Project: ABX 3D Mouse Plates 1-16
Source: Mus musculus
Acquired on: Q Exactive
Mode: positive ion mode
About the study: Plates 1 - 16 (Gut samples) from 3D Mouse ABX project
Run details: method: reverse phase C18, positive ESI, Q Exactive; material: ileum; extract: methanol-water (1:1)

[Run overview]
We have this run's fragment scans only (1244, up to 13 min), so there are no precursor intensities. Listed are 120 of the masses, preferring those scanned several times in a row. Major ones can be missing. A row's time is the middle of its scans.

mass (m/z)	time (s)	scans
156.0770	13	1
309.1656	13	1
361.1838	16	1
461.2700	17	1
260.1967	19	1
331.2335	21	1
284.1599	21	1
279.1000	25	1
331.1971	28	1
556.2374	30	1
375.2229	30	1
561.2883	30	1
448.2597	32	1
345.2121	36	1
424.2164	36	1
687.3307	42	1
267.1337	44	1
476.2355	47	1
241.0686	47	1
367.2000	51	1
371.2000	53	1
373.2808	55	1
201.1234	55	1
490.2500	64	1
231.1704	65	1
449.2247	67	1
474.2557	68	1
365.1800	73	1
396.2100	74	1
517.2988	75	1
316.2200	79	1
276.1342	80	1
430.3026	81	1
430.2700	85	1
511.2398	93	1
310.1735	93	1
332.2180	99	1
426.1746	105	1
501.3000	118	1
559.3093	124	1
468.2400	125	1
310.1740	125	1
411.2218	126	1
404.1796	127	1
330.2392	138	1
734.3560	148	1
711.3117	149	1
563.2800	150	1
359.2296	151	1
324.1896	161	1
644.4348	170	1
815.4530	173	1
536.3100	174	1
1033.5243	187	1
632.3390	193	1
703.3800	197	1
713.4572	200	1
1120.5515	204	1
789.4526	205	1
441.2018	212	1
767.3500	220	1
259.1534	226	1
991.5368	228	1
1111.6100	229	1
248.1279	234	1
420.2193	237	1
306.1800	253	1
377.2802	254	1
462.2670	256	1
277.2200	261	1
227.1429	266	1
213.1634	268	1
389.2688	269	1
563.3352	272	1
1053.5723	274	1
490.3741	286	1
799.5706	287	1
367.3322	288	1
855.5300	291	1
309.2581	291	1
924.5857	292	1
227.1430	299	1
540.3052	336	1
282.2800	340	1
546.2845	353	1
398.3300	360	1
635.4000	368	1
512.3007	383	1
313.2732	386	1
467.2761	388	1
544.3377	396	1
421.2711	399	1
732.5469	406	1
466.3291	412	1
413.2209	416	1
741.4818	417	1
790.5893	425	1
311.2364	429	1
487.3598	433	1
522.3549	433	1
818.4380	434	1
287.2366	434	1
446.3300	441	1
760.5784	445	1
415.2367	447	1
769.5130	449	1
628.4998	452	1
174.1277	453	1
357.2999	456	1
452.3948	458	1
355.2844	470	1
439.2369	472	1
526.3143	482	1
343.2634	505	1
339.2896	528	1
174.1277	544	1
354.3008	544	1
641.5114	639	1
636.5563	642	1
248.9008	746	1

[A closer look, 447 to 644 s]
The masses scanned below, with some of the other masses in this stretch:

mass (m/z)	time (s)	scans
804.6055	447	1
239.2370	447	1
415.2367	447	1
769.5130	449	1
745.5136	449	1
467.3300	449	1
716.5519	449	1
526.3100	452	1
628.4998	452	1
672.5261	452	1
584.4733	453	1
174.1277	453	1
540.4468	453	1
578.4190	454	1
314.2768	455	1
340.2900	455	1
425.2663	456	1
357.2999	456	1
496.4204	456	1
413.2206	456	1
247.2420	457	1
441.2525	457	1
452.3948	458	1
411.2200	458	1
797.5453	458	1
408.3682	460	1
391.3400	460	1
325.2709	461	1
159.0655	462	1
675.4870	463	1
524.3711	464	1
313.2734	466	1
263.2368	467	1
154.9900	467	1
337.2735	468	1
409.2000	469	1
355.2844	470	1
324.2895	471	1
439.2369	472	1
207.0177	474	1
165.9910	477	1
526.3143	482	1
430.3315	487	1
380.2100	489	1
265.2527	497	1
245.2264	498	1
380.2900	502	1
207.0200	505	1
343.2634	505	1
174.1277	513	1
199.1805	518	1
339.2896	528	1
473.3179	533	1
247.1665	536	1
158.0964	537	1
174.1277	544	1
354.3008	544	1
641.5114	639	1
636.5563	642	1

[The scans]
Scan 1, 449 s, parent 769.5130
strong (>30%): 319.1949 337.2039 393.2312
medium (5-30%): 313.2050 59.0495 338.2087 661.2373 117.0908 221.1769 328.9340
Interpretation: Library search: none. No confident formula. Low-mass fragments fit 59.0495 C3H7O+.

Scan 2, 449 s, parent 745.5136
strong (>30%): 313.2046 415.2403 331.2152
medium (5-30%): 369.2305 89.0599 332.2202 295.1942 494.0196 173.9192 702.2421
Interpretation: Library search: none. No confident formula. Low-mass fragments fit 89.0599 C4H9O2+.

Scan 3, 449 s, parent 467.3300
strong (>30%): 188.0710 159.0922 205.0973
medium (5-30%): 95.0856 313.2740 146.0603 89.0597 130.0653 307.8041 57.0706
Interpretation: Tentatively the lipid FA 18:2 amide of tryptophan (C29H42N2O3, [M+H]+). Estimated probability 0.67.

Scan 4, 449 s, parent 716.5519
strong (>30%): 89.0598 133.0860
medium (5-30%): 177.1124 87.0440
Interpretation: C36H78NO12+; most likely C36H74O12 as [M+NH4]+. No structure assigned. Estimated probability 0.74. Class: Organooxygen compounds.
Possible structures for C36H74O12 [M+NH4]+ (probability):
CCCCCCCCCCCCCCOCCOCCOCCOCCOCCOCCOCCOCCOCCOCCOCCO (0.46)
other (0.54)

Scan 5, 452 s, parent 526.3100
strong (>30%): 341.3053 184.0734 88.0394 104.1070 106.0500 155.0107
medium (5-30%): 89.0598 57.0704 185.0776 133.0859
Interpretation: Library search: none. No confident formula. Low-mass fragments fit 106.0500 C3H8NO3+, 104.1070 C5H14NO+, 89.0598 C4H9O2+, 88.0394 C3H6NO2+, 57.0704 C4H9+. Possible markers: 104.1070 (choline), 89.0598 (polyethylene glycol unit).

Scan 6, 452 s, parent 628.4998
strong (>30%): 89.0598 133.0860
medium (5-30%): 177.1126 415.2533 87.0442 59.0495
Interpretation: [M+NH4]+ of C32H66O10; a weak lead is CCCCCCCCCCCCCCOCCOCCOCCOCCOCCOCCOCCOCCOCCO or something close to it. Estimated probability 0.66. Class: Organooxygen compounds.

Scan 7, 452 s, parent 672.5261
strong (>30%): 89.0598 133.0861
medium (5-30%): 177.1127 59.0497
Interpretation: [M+NH4]+ of C34H70O11; a weak lead is CCCCCCCCCCCCCCOCCOCCOCCOCCOCCOCCOCCOCCOCCOCCO or something close to it. Estimated probability 0.54.

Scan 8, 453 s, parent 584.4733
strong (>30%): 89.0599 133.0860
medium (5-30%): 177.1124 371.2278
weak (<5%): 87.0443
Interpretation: [M+NH4]+ of C30H62O9; a weak lead is CCCCCCCCCCCCCCOCCOCCOCCOCCOCCOCCOCCOCCO or something close to it. Estimated probability 0.60. Class: Organooxygen compounds.

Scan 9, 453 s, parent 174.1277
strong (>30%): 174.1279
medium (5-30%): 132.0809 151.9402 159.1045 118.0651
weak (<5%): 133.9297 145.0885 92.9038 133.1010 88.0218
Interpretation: [M+H]+ of C12H15N, probably 2,2,4-Trimethyl-1,2-dihydroquinoline, CC1=CC(C)(C)Nc2ccccc21. Estimated probability 0.80. Class: Quinolines and derivatives.
Possible structures for C12H15N [M+H]+ (probability):
2,2,4-Trimethyl-1,2-dihydroquinoline, CC1=CC(C)(C)Nc2ccccc21 (0.80)
other (0.20)

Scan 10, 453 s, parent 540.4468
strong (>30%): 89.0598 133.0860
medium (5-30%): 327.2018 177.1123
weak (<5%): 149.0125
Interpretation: [M+NH4]+ of C28H58O8; a weak lead is CCCCCCCCCCCCCCOCCOCCOCCOCCOCCOCCOCCO or something close to it. Estimated probability 0.60. Class: Organooxygen compounds.

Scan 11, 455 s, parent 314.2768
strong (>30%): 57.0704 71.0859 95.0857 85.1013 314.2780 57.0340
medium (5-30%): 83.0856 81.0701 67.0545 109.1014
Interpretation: C19H37O3+; most likely C19H36O3 as [M+H]+. No structure assigned. What was isolated is the M+1 isotope of that ion. Estimated probability 0.74.

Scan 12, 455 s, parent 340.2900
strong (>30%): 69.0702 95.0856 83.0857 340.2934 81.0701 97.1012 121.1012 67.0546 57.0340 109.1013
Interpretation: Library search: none. No confident formula. Low-mass fragments fit 97.1012 C7H13+, 95.0856 C7H11+, 83.0857 C6H11+, 81.0701 C6H9+, 69.0702 C5H9+.

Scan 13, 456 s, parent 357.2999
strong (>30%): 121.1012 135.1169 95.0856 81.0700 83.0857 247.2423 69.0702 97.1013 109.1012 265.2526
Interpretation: Tentatively the lipid MG 18:1 (C21H40O4, [M+H]+). Estimated probability 0.51.

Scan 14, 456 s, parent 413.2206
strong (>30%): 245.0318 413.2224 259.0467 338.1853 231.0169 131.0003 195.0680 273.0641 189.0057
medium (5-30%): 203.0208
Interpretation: Likely calcium adduct ion: CaC18H35N3O5+. Estimated probability 0.62.

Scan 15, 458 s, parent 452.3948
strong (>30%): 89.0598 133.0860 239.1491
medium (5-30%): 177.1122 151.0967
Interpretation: Likely CCCCCCCCCCCCCCOCCOCCOCCOCCOCCO or a close isomer (C24H50O6, [M+NH4]+). Estimated probability 0.75. Class: Organooxygen compounds.

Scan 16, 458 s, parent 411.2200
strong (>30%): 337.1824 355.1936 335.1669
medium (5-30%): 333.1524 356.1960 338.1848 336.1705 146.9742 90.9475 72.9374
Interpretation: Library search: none. Tentative formulas, best first: C22H35O5S+, score 0.44.

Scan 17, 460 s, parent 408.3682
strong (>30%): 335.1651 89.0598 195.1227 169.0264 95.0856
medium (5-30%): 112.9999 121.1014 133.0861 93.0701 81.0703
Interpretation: The ion is C22H50NO5+. Estimated probability 0.97. Class: Organooxygen compounds. This scan alone may not settle the call.

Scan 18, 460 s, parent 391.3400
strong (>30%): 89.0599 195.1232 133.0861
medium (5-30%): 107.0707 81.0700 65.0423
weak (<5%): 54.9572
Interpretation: Likely 2-[2-[2-(2-tetradecoxyethoxy)ethoxy]ethoxy]ethanol, CCCCCCCCCCCCCCOCCOCCOCCOCCO or a close isomer (C22H46O5, [M+H]+). Estimated probability 0.72. Class: Organooxygen compounds.

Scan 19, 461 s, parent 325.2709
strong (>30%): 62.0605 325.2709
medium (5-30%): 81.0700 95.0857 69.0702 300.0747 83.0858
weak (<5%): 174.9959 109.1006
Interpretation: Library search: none. No confident formula. Low-mass fragments fit 95.0857 C7H11+, 83.0858 C6H11+, 81.0700 C6H9+, 69.0702 C5H9+, 62.0605 C2H8NO+.

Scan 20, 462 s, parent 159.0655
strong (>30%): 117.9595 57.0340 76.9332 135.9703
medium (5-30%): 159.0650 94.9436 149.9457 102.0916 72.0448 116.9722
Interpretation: Tentative composition C7H11O4+. This scan alone may not settle the call.

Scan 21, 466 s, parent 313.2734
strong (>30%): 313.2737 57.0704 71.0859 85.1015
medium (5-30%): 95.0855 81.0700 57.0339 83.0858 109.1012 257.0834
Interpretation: Probably MG 16:0, C19H38O4, as [M+H-H2O]+. Estimated probability 0.83.

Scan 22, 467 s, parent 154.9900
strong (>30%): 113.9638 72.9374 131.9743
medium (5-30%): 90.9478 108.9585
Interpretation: Likely inorganic or metal-containing ion. Estimated probability 0.80.

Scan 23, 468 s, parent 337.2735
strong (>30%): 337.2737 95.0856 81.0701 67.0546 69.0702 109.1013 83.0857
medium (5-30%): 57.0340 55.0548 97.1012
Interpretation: Tentatively the lipid MG 18:2 (C21H38O4, [M+H-H2O]+). Estimated probability 0.70.

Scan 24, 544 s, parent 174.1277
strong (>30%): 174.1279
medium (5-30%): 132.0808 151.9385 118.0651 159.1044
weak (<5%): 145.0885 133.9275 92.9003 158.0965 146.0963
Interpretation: [M+H]+ of C12H15N, probably 2,2,4-Trimethyl-1,2-dihydroquinoline, CC1=CC(C)(C)Nc2ccccc21. Estimated probability 0.81. Class: Quinolines and derivatives.
Possible structures for C12H15N [M+H]+ (probability):
2,2,4-Trimethyl-1,2-dihydroquinoline, CC1=CC(C)(C)Nc2ccccc21 (0.81)
other (0.19)

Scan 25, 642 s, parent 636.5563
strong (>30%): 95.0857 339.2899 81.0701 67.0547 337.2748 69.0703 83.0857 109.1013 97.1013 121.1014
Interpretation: C39H74NO5+; most likely C39H70O5 as [M+NH4]+. No structure assigned. Estimated probability 0.99. Class: Glycerolipids.

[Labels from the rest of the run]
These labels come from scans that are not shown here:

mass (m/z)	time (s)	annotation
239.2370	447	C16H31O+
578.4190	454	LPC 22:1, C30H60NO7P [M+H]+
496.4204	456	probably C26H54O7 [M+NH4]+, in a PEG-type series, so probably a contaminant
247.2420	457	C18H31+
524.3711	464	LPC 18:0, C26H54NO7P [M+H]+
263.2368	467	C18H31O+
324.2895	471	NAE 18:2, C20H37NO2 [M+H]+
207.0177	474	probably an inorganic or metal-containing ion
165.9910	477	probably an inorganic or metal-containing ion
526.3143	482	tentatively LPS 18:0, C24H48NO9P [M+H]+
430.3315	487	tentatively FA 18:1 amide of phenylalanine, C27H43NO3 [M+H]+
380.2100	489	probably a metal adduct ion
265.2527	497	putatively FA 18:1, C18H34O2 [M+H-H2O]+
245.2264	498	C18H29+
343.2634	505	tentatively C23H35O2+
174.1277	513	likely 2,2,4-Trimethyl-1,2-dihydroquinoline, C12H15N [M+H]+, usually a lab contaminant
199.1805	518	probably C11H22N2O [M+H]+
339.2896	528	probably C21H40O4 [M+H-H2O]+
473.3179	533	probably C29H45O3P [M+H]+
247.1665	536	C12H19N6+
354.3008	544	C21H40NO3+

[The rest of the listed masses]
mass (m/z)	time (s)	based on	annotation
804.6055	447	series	probably an ethoxylated polymer, one of a series 44.026 Da apart in neutral mass
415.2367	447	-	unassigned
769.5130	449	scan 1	unassigned
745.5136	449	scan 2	unassigned
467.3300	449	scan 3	tentatively FA 18:2 amide of tryptophan, C29H42N2O3 [M+H]+
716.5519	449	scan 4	probably C36H74O12 [M+NH4]+, in a PEG-type series, so probably a contaminant
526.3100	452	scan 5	unassigned
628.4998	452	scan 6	tentatively CCCCCCCCCCCCCCOCCOCCOCCOCCOCCOCCOCCOCCOCCO or an isomer, C32H66O10 [M+NH4]+, usually a lab contaminant
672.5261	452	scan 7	tentatively CCCCCCCCCCCCCCOCCOCCOCCOCCOCCOCCOCCOCCOCCOCCO or an isomer, C34H70O11 [M+NH4]+, usually a lab contaminant
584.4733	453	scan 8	tentatively CCCCCCCCCCCCCCOCCOCCOCCOCCOCCOCCOCCOCCO or an isomer, C30H62O9 [M+NH4]+, usually a lab contaminant
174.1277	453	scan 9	likely 2,2,4-Trimethyl-1,2-dihydroquinoline, C12H15N [M+H]+, usually a lab contaminant
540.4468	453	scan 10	tentatively CCCCCCCCCCCCCCOCCOCCOCCOCCOCCOCCOCCO or an isomer, C28H58O8 [M+NH4]+, usually a lab contaminant
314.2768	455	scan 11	perhaps an isotope peak of C19H37O3+
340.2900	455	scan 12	unassigned
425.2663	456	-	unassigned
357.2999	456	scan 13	tentatively MG 18:1, C21H40O4 [M+H]+
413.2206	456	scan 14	probably a calcium adduct ion
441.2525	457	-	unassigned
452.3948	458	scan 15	likely CCCCCCCCCCCCCCOCCOCCOCCOCCOCCO or an isomer, C24H50O6 [M+NH4]+, usually a lab contaminant
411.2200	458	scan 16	unassigned
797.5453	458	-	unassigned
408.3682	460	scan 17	probably C22H50NO5+, in a PEG-type series, so probably a contaminant
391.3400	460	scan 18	likely 2-[2-[2-(2-tetradecoxyethoxy)ethoxy]ethoxy]ethanol or an isomer, C22H46O5 [M+H]+, usually a lab contaminant
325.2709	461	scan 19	unassigned
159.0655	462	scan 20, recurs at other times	tentatively C7H11O4+ (perhaps background, or a peak's tail)
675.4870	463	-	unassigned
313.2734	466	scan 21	likely MG 16:0, C19H38O4 [M+H-H2O]+
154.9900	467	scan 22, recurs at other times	probably an inorganic or metal-containing ion (perhaps background, or a peak's tail)
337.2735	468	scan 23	tentatively MG 18:2, C21H38O4 [M+H-H2O]+
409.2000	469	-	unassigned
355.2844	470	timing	probably [M+H]+ of the molecule that gives 337.2735 (tentatively MG 18:2)
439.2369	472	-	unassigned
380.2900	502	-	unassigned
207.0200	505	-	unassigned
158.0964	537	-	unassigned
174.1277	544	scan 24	likely 2,2,4-Trimethyl-1,2-dihydroquinoline, C12H15N [M+H]+, usually a lab contaminant
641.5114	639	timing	probably [M+Na]+ of the molecule that gives 636.5563 (C39H70O5)
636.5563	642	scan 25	probably C39H70O5 [M+NH4]+

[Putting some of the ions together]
- At 468 s, 2 masses probably come from one molecule, tentatively MG 18:2 (C21H38O4): 337.2735 [M+H-H2O]+ and 355.2844 [M+H]+.
- At 642 s, 2 masses probably come from one molecule, C39H70O5: 636.5563 [M+NH4]+ and 641.5114 [M+Na]+.